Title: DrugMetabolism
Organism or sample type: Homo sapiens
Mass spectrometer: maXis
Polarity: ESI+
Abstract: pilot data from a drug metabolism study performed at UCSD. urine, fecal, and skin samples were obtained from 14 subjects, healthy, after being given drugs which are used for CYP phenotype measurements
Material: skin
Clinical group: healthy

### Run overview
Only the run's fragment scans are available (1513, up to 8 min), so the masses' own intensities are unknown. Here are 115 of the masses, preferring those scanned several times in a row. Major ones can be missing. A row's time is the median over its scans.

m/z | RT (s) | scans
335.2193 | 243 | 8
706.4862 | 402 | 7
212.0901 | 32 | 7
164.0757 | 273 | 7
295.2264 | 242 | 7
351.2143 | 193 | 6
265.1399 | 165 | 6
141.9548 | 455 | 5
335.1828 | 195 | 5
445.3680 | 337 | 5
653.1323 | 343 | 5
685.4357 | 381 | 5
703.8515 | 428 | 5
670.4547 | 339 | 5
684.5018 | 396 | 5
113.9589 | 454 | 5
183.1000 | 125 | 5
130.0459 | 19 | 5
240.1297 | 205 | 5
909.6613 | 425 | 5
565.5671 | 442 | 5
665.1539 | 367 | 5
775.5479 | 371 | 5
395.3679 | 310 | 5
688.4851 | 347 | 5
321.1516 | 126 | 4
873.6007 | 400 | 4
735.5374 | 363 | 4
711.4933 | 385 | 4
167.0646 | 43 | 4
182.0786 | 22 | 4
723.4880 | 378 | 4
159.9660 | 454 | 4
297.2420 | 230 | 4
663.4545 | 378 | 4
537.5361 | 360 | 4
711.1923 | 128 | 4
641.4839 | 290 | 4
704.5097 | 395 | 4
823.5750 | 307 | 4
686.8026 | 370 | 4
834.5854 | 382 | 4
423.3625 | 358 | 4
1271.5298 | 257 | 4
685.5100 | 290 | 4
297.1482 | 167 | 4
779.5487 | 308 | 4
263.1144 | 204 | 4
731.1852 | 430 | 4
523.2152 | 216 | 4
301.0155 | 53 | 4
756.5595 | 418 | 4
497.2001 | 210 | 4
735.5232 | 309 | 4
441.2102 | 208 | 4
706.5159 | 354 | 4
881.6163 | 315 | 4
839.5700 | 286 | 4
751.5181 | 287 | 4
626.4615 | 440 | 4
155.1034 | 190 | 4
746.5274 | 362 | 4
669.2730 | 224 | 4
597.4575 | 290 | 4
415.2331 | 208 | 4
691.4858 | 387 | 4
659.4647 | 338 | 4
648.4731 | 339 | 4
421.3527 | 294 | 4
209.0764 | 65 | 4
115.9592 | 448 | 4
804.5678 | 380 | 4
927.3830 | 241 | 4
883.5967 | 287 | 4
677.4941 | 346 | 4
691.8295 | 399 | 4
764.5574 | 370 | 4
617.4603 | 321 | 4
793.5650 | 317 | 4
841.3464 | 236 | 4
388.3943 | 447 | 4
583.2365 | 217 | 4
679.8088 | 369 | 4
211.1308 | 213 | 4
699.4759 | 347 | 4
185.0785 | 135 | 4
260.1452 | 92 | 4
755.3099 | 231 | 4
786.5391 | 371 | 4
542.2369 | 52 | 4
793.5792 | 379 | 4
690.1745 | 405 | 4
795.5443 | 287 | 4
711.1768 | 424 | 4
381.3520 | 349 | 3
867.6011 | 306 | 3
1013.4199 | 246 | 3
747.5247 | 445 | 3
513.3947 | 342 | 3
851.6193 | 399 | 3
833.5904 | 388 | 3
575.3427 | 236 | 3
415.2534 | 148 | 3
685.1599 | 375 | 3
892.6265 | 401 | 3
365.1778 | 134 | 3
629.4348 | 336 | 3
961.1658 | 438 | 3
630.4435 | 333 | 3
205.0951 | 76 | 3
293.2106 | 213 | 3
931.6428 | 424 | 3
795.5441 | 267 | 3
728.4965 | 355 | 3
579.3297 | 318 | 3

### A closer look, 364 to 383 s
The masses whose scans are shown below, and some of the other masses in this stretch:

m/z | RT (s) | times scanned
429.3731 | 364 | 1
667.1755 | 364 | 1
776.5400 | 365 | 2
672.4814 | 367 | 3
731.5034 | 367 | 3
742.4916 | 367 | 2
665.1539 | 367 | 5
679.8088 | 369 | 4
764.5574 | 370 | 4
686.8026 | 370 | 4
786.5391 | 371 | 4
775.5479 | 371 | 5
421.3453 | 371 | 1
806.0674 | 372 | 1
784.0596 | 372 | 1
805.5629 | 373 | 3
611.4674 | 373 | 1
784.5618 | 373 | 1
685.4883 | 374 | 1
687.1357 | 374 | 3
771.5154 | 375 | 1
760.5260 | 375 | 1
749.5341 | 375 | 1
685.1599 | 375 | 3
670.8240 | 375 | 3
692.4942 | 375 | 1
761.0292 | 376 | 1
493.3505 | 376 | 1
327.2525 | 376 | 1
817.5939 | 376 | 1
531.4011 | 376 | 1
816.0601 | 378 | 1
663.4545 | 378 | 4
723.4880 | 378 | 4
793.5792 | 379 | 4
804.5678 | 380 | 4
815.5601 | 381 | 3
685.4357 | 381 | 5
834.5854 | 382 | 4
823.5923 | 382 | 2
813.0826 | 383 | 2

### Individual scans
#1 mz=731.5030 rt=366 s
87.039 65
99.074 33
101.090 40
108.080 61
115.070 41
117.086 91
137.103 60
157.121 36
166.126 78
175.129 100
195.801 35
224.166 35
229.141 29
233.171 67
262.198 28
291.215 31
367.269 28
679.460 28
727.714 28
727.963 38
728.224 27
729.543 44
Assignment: Ion formula probably C41H73NaO7P+. Another ion of the same compound would help confirm this. Much of the strong signal is not assigned to this ion.

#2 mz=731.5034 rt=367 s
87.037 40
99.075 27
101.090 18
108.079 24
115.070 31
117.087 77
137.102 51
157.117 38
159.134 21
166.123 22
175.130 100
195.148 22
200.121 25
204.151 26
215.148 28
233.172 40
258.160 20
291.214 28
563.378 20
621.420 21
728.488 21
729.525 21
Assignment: Ion formula probably C41H73NaO7P+. Another ion of the same compound would help confirm this. Much of the strong signal is not assigned to this ion.

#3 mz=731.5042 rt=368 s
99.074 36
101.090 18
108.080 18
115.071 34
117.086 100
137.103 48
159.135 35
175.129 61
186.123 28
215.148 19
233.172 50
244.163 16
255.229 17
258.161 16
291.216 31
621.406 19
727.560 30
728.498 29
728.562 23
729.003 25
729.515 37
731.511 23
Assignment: Ion formula probably C41H73NaO7P+. Another ion of the same compound would help confirm this. Much of the strong signal is not assigned to this ion.

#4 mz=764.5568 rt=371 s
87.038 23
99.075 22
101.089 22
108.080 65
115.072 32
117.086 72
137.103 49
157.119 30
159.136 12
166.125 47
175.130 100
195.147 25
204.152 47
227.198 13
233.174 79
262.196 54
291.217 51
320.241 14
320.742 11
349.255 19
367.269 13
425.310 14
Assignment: Ion formula probably C42H79NNaO9+. Another ion of the same compound would help confirm this. Much of the strong signal is not assigned to this ion.

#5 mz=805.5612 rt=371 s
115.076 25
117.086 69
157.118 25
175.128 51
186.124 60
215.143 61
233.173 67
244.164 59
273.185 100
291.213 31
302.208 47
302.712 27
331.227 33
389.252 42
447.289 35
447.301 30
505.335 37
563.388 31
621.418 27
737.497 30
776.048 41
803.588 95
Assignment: Ion formula probably C46H79NO8P+. What was isolated is the M+1 isotope of that ion.

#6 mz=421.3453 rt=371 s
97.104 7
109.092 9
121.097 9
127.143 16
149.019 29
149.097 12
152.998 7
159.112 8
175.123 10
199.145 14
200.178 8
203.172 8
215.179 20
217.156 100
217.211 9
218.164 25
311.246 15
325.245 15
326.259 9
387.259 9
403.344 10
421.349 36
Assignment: Ion formula probably C30H45O+. A better scan would help confirm this. Confidence 0.78.
Ranked candidates for C30H46O2 [M+H-H2O]+:
  CC(C)C1C(O)CC2(C)CCC3(C)C(=CCC4C5(C)C=CC(=O)C(C)(C)C5CCC43C)C12, p=10%
  none of these, p=90%
Peak assignments:
  149.097: C10H13O+
  215.179: C16H23+
  217.156: C15H21O+
  421.349: C30H45O+ precursor

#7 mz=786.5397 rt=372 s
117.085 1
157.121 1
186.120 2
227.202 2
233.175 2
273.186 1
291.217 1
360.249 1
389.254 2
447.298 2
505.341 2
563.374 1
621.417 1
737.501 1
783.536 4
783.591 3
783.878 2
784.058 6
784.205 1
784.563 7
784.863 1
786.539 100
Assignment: Ion formula probably C46H77NO7P+. Another ion of the same compound would help confirm this.

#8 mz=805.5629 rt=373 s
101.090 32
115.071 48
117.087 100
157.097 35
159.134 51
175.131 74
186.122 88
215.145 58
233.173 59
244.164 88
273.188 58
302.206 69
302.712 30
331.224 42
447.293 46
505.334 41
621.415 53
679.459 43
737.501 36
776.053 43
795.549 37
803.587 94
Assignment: Ion formula probably C46H79NO8P+. What was isolated is the M+1 isotope of that ion.

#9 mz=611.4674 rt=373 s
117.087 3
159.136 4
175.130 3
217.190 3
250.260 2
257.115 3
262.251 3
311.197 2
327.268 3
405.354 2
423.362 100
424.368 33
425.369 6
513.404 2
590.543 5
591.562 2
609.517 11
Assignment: Ion C39H63O5+, likely [M+H]+ of C39H62O5; structure open. Confidence 0.81. Likely class: Prenol lipids. A better scan would help confirm this.
Peak assignments:
  159.136: C9H19O2+
  423.362: C30H47O+

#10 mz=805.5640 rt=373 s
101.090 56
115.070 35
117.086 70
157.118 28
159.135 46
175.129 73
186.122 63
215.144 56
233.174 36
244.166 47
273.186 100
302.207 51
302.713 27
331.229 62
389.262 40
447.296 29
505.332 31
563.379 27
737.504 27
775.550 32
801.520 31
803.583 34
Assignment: Ion formula probably C46H79NO8P+. What was isolated is the M+1 isotope of that ion.

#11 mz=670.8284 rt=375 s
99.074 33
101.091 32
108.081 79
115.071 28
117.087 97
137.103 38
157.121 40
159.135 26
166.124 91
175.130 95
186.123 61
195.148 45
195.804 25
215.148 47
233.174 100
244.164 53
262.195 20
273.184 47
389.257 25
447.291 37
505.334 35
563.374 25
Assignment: Small ions: 166.124 C10H16NO+, 108.081 C7H10N+.

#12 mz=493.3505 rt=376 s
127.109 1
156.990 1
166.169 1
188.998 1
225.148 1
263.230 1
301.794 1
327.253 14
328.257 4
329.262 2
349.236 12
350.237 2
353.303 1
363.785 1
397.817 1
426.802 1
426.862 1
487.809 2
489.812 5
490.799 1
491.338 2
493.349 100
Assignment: Ion formula probably C27H50NaO6+.
Peak assignments:
  225.148: C13H21O3+
  327.253: C19H35O4+
  349.236: C19H34NaO4+
  493.349: C27H50NaO6+ precursor

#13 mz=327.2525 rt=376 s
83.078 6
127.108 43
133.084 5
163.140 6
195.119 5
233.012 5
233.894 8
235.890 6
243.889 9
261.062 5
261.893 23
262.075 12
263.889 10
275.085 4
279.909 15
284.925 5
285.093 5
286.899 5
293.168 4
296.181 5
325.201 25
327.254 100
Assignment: Ion formula probably C19H35O4+. A better scan would help confirm this. Much of the strong signal is not assigned to this ion.

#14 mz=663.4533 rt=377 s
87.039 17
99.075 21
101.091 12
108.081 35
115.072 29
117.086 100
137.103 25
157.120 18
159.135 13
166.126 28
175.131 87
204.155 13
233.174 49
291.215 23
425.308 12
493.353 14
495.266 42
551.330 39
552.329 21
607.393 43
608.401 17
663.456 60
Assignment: The ion is C42H64O4P+. A better scan would help confirm this.

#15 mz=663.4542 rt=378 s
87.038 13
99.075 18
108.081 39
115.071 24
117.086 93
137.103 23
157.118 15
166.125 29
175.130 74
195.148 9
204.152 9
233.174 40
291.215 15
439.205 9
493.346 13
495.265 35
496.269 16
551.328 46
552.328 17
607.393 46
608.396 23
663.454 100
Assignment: The ion is C42H64O4P+. A better scan would help confirm this.

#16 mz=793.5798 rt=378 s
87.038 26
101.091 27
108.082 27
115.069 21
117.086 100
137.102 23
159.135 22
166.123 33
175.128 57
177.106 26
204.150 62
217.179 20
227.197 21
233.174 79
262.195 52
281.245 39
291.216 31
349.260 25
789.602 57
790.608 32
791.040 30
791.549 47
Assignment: Ion formula probably C44H83NaO8P+. Another ion of the same compound would help confirm this. Much of the strong signal is not assigned to this ion.

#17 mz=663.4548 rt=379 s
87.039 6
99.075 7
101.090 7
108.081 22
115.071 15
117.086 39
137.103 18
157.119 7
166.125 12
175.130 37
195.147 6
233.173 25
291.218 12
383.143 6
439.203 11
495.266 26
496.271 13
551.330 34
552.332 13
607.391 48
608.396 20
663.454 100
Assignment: The ion is C42H64O4P+. A better scan would help confirm this.

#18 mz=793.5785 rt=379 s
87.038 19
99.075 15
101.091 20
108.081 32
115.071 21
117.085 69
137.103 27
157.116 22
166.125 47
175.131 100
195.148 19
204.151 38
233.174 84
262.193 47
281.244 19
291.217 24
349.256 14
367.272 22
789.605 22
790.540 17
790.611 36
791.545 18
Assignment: Ion formula probably C44H83NaO8P+. Another ion of the same compound would help confirm this.

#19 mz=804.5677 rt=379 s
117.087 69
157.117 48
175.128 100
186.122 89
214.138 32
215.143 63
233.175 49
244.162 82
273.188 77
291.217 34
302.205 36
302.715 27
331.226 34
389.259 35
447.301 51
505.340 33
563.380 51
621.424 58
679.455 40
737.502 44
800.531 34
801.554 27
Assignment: Ion formula probably C45H79N3O7P+. Another ion of the same compound would help confirm this. Confidence 0.58.
Peak assignments:
  186.122: C8H16N3O2+
  215.143: C15H19O+
  244.162: C11H22N3O3+
  302.205: C14H28N3O4+
  621.424: C36H62O6P+
  737.502: C44H70N2O5P+

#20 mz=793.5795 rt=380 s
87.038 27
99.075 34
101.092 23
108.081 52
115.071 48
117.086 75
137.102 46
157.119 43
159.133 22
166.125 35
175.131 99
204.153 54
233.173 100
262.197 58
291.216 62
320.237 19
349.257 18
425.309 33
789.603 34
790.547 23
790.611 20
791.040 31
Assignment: Ion formula probably C44H83NaO8P+. Another ion of the same compound would help confirm this. Much of the strong signal is not assigned to this ion.

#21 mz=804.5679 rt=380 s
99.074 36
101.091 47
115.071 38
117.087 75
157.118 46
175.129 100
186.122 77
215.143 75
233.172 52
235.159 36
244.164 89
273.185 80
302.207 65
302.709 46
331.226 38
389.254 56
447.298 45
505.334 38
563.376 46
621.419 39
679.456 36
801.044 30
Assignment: Ion formula probably C45H79N3O7P+. Another ion of the same compound would help confirm this. Confidence 0.56.
Peak assignments:
  186.122: C8H16N3O2+
  215.143: C15H19O+
  244.164: C11H22N3O3+
  273.185: C18H25O2+
  505.334: C25H50N2O6P+
  563.376: C28H56N2O7P+
  621.419: C36H62O6P+

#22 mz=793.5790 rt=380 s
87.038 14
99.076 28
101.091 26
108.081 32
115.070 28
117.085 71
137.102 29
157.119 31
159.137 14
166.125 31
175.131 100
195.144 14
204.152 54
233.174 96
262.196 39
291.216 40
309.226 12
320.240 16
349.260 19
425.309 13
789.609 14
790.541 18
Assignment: Ion formula probably C44H83NaO8P+. Another ion of the same compound would help confirm this.

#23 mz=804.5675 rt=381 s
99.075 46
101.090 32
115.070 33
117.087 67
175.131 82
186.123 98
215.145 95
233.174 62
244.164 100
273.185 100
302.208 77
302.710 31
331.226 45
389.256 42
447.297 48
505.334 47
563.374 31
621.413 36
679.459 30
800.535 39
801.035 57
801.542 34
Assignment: Ion formula probably C45H79N3O7P+. Another ion of the same compound would help confirm this. Confidence 0.63.
Peak assignments:
  186.123: C8H16N3O2+
  233.174: C12H25O4+
  244.164: C11H22N3O3+
  273.185: C18H25O2+
  505.334: C25H50N2O6P+

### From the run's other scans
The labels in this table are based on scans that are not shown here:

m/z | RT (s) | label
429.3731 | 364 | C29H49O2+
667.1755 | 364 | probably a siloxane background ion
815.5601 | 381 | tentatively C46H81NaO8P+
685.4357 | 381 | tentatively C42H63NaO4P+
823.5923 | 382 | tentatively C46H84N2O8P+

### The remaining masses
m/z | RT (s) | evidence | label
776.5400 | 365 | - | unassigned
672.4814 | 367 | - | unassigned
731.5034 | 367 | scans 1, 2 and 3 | tentatively C41H73NaO7P+ (the spectrum may be mixed)
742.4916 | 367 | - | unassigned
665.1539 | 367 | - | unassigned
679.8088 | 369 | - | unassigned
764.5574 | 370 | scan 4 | tentatively C42H79NNaO9+ (the spectrum may be mixed)
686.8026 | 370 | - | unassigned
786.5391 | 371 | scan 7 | tentatively C46H77NO7P+
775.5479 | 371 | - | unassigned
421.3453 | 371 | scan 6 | tentatively C30H45O+
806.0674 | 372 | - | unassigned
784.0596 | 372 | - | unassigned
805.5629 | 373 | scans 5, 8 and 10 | perhaps an isotope peak of C46H79NO8P+
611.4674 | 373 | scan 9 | probably C39H62O5 [M+H]+
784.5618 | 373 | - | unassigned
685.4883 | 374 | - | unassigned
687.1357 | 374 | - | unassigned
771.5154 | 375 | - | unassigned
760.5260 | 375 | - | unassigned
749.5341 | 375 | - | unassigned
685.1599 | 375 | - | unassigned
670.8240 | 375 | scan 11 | unassigned
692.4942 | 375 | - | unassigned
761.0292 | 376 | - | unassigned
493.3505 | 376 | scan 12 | tentatively C27H50NaO6+
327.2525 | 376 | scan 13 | tentatively C19H35O4+ (the spectrum may be mixed)
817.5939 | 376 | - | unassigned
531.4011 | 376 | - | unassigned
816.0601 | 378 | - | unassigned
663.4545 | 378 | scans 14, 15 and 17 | probably C42H64O4P+
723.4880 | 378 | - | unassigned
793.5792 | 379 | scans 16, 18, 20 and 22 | tentatively C44H83NaO8P+ (the spectrum may be mixed)
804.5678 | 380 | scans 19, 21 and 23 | tentatively C45H79N3O7P+
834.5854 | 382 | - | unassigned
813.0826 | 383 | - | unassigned